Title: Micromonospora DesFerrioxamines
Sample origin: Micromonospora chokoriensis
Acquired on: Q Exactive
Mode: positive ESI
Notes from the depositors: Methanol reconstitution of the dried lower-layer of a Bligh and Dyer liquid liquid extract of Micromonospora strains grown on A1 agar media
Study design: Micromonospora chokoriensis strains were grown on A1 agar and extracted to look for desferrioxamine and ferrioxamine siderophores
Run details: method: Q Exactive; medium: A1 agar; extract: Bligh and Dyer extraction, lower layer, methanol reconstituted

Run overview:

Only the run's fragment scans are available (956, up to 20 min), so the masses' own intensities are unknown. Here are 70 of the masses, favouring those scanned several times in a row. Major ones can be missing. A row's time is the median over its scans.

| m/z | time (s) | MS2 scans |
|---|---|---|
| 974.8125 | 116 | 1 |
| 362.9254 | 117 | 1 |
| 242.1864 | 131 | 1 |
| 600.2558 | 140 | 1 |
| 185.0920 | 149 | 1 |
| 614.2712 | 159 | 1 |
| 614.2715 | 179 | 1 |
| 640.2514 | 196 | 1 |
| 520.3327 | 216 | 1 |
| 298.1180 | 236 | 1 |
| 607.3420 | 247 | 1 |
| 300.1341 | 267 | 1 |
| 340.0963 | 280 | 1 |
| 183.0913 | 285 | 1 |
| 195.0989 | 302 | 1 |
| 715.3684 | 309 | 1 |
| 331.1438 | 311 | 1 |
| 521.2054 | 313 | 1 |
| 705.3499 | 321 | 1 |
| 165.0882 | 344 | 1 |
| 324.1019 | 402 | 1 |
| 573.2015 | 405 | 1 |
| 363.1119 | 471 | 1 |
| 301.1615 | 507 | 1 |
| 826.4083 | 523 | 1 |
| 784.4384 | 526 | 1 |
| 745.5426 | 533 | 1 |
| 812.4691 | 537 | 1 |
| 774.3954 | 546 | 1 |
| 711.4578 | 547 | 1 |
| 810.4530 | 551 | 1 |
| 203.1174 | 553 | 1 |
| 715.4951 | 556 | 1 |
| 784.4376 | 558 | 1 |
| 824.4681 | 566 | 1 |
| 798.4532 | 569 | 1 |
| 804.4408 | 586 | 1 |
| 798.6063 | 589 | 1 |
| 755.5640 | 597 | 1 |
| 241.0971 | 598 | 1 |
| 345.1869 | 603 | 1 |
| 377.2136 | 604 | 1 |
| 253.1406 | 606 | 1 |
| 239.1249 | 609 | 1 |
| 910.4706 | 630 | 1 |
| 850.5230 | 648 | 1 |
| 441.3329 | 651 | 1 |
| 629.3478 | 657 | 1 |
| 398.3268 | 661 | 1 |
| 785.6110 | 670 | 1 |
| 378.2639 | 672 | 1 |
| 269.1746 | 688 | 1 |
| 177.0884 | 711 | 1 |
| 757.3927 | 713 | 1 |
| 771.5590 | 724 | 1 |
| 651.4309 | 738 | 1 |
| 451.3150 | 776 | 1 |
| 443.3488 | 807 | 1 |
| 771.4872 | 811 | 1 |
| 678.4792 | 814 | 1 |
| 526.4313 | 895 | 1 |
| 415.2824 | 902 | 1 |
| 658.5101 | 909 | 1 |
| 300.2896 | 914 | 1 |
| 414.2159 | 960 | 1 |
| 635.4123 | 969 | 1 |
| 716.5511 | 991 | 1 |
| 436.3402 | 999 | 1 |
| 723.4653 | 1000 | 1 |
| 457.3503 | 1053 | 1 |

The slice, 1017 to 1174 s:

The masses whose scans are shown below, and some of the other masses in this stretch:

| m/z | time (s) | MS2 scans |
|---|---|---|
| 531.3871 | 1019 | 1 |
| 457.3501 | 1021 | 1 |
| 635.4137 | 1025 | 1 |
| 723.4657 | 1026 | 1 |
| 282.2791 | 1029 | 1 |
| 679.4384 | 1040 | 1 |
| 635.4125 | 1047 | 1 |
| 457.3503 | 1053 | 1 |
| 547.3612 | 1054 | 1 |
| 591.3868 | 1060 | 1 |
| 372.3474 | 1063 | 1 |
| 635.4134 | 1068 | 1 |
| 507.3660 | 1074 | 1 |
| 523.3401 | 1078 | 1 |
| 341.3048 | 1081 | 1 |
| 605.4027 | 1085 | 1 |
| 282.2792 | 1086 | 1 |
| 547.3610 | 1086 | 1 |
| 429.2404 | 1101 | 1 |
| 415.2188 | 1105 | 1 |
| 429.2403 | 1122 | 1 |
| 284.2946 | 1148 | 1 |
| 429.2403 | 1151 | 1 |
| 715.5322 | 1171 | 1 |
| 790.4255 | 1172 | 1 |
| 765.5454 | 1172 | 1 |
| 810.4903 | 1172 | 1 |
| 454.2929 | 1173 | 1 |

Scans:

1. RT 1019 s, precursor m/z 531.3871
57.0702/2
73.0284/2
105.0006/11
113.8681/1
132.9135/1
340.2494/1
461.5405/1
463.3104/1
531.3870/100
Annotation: By mass alone: 73.0284 C3H5O2+, 57.0702 C4H9+.

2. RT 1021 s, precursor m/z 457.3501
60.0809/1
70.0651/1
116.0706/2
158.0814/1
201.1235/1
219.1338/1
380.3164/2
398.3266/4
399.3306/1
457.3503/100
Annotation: By mass alone: 158.0814 C7H12NO3+, 116.0706 C5H10NO2+, 70.0651 C4H8N+, 60.0809 C3H10N+.

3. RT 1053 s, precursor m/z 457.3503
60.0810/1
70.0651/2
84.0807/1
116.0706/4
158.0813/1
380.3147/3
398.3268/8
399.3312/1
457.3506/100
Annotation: By mass alone: 158.0813 C7H12NO3+, 116.0706 C5H10NO2+, 84.0807 C5H10N+, 70.0651 C4H8N+, 60.0810 C3H10N+. Often a marker: 70.0651 (proline immonium); isomers are possible.

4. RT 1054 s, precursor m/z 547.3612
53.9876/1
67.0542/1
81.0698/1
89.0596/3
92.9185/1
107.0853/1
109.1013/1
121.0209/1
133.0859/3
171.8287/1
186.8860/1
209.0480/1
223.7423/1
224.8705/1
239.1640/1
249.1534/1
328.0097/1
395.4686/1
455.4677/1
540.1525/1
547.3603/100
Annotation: By mass alone: 133.0859 C6H13O3+, 109.1013 C8H13+, 107.0853 C8H11+, 89.0596 C4H9O2+, 81.0698 C6H9+, 67.0542 C5H7+. Often a marker: 133.0859 (polyethylene glycol unit), 89.0596 (polyethylene glycol unit); isomers are possible.

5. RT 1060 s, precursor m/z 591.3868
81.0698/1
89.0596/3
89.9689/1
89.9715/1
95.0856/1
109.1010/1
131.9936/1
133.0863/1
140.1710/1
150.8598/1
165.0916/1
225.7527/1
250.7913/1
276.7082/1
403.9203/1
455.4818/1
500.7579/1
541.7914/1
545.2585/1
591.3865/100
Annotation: By mass alone: 165.0916 C10H13O2+, 133.0863 C6H13O3+, 109.1010 C8H13+, 95.0856 C7H11+, 89.0596 C4H9O2+, 81.0698 C6H9+. Often a marker: 133.0863 (polyethylene glycol unit), 89.0596 (polyethylene glycol unit); isomers are possible.

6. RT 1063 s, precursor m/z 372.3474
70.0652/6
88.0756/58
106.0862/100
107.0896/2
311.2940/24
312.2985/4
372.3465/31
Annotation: Likely N,N-bis(2-hydroxyethyl)octadecanamide, CCCCCCCCCCCCCCCCCC(=O)N(CCO)CCO or a close isomer (C22H45NO3, [M+H]+). Class: Fatty Acyls.
Fragment ions: 70.0652 = C4H8N+ | 88.0756 = C4H10NO+ | 106.0862 = C4H12NO2+ | 311.2940 = C20H39O2+ loss of C2H7NO | 372.3465 = C22H46NO3+ precursor

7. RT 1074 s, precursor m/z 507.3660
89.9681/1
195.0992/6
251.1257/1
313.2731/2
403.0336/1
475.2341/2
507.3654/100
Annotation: Ion formula probably C28H52NaO6+.
Fragment ions: 195.0992 = C9H16NaO3+ | 251.1257 = C12H20NaO4+ | 313.2731 = C19H37O3+ | 507.3654 = C28H52NaO6+ precursor

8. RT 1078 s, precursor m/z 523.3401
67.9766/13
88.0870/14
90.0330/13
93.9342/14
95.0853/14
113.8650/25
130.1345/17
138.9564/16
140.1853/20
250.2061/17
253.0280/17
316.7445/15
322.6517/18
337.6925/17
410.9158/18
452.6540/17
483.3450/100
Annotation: By mass alone: 95.0853 C7H11+, 88.0870 C3H10N3+.

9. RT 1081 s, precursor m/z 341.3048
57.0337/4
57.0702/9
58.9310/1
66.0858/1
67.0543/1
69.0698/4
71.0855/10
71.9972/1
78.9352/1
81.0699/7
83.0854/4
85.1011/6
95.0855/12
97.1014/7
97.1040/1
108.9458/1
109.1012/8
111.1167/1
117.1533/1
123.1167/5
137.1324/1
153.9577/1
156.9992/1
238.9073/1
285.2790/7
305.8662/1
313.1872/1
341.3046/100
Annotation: Probably MG 18:0, C21H42O4, as [M+H-H2O]+.
Fragment ions: 57.0337 = C3H5O+ | 57.0702 = C4H9+ | 67.0543 = C5H7+ | 69.0698 = C5H9+ | 71.0855 = C5H11+ | 81.0699 = C6H9+ | 83.0854 = C6H11+ | 85.1011 = C6H13+ | 95.0855 = C7H11+ | 97.1014 = C7H13+ | 109.1012 = C8H13+ | 111.1167 = C8H15+ | 123.1167 = C9H15+ | 137.1324 = C10H17+ | 285.2790 = C18H37O2+ loss of C3H4O | 341.3046 = C21H41O3+ precursor

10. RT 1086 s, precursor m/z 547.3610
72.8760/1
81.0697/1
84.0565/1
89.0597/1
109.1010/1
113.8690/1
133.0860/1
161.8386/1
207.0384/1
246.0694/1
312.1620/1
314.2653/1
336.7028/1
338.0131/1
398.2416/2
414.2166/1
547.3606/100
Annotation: By mass alone: 133.0860 C6H13O3+, 109.1010 C8H13+, 89.0597 C4H9O2+, 81.0697 C6H9+. Often a marker: 133.0860 (polyethylene glycol unit), 89.0597 (polyethylene glycol unit); isomers are possible.

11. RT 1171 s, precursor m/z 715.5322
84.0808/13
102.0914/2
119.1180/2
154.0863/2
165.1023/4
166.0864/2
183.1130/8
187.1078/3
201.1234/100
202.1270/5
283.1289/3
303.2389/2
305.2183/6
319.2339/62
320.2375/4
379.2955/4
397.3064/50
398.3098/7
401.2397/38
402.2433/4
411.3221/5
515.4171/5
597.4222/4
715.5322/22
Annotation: Tentatively CCCCCCCCCCCCC(=O)N(O)CCCCCNC(=O)CCC(=O)N(O)CCCCCNC(=O)CCC(=O)N(O)CCCCCN or a related isomer (C36H70N6O8, [M+H]+). Class: Fatty Acyls.
Ranked candidates for C36H70N6O8 [M+H]+: CCCCCCCCCCCCC(=O)N(O)CCCCCNC(=O)CCC(=O)N(O)CCCCCNC(=O)CCC(=O)N(O)CCCCCN (0.18) | CC(C)CCCCCCCCCC(=O)N(O)CCCCCNC(=O)CCC(=O)N(O)CCCCCNC(=O)CCC(=O)N(O)CCCCCN (0.18) | other (0.64)
Fragment ions: 84.0808 = C5H10N+ | 165.1023 = C9H13N2O+ | 183.1130 = C9H15N2O2+ | 201.1234 = C9H17N2O3+ | 305.2183 = C13H29N4O4+ | 319.2339 = C14H31N4O4+ | 397.3064 = C22H41N2O4+ | 401.2397 = C18H33N4O6+ | 411.3221 = C23H43N2O4+ | 515.4171 = C27H55N4O5+ | 597.4222 = C31H57N4O7+ | 715.5322 = C36H71N6O8+ precursor

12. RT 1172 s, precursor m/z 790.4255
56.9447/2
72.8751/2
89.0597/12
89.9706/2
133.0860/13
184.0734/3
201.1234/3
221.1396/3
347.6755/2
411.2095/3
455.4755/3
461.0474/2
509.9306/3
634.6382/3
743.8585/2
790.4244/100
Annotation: By mass alone: 133.0860 C6H13O3+, 89.0597 C4H9O2+. Often a marker: 133.0860 (polyethylene glycol unit), 89.0597 (polyethylene glycol unit); isomers are possible.

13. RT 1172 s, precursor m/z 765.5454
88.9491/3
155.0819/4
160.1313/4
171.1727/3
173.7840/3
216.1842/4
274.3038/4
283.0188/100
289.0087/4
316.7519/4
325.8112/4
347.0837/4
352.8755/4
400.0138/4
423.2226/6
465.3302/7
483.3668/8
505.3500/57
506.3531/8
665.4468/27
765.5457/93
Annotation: The ion is C38H74N6NaO8+. Another ion of the same compound would help confirm this.

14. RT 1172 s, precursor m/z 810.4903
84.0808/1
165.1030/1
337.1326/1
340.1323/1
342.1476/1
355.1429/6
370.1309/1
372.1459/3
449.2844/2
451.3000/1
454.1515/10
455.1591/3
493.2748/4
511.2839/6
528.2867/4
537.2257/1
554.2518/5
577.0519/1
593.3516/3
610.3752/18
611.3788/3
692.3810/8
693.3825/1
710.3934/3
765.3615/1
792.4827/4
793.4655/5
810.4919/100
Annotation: Neutral losses: NH3 to 793.4655. By mass alone: 84.0808 C5H10N+.

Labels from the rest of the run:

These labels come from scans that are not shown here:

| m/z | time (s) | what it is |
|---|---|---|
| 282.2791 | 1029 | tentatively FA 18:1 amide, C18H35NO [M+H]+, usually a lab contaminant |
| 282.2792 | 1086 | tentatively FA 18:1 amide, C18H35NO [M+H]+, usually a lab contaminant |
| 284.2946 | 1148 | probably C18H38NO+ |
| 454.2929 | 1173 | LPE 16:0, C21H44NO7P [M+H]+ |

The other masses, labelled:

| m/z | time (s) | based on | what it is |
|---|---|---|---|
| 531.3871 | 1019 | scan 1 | unknown |
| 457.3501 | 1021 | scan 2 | unknown |
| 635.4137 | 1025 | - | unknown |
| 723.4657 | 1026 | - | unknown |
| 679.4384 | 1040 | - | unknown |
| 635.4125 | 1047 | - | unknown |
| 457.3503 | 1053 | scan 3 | unknown |
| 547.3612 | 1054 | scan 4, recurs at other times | unknown (perhaps background, or a peak's tail) |
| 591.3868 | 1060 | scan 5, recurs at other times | unknown (perhaps background, or a peak's tail) |
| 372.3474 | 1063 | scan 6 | likely N,N-bis(2-hydroxyethyl)octadecanamide or an isomer, C22H45NO3 [M+H]+, usually a lab contaminant |
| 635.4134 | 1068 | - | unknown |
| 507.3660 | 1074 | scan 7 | tentatively C28H52NaO6+ |
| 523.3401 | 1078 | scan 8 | unknown |
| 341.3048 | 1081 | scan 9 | likely MG 18:0, C21H42O4 [M+H-H2O]+ |
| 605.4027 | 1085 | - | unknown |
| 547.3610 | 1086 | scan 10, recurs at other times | unknown (perhaps background, or a peak's tail) |
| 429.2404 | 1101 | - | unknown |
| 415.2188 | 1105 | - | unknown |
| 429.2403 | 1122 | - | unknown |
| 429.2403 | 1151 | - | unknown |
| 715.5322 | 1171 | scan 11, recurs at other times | tentatively CCCCCCCCCCCCC(=O)N(O)CCCCCNC(=O)CCC(=O)N(O)CCCCCNC(=O)CCC(=O)N(O)CCCCCN or an isomer, C36H70N6O8 [M+H]+ (perhaps background, or a peak's tail) |
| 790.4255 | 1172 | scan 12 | unknown |
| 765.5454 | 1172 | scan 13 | probably C38H74N6NaO8+ |
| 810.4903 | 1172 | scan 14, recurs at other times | unknown (perhaps background, or a peak's tail) |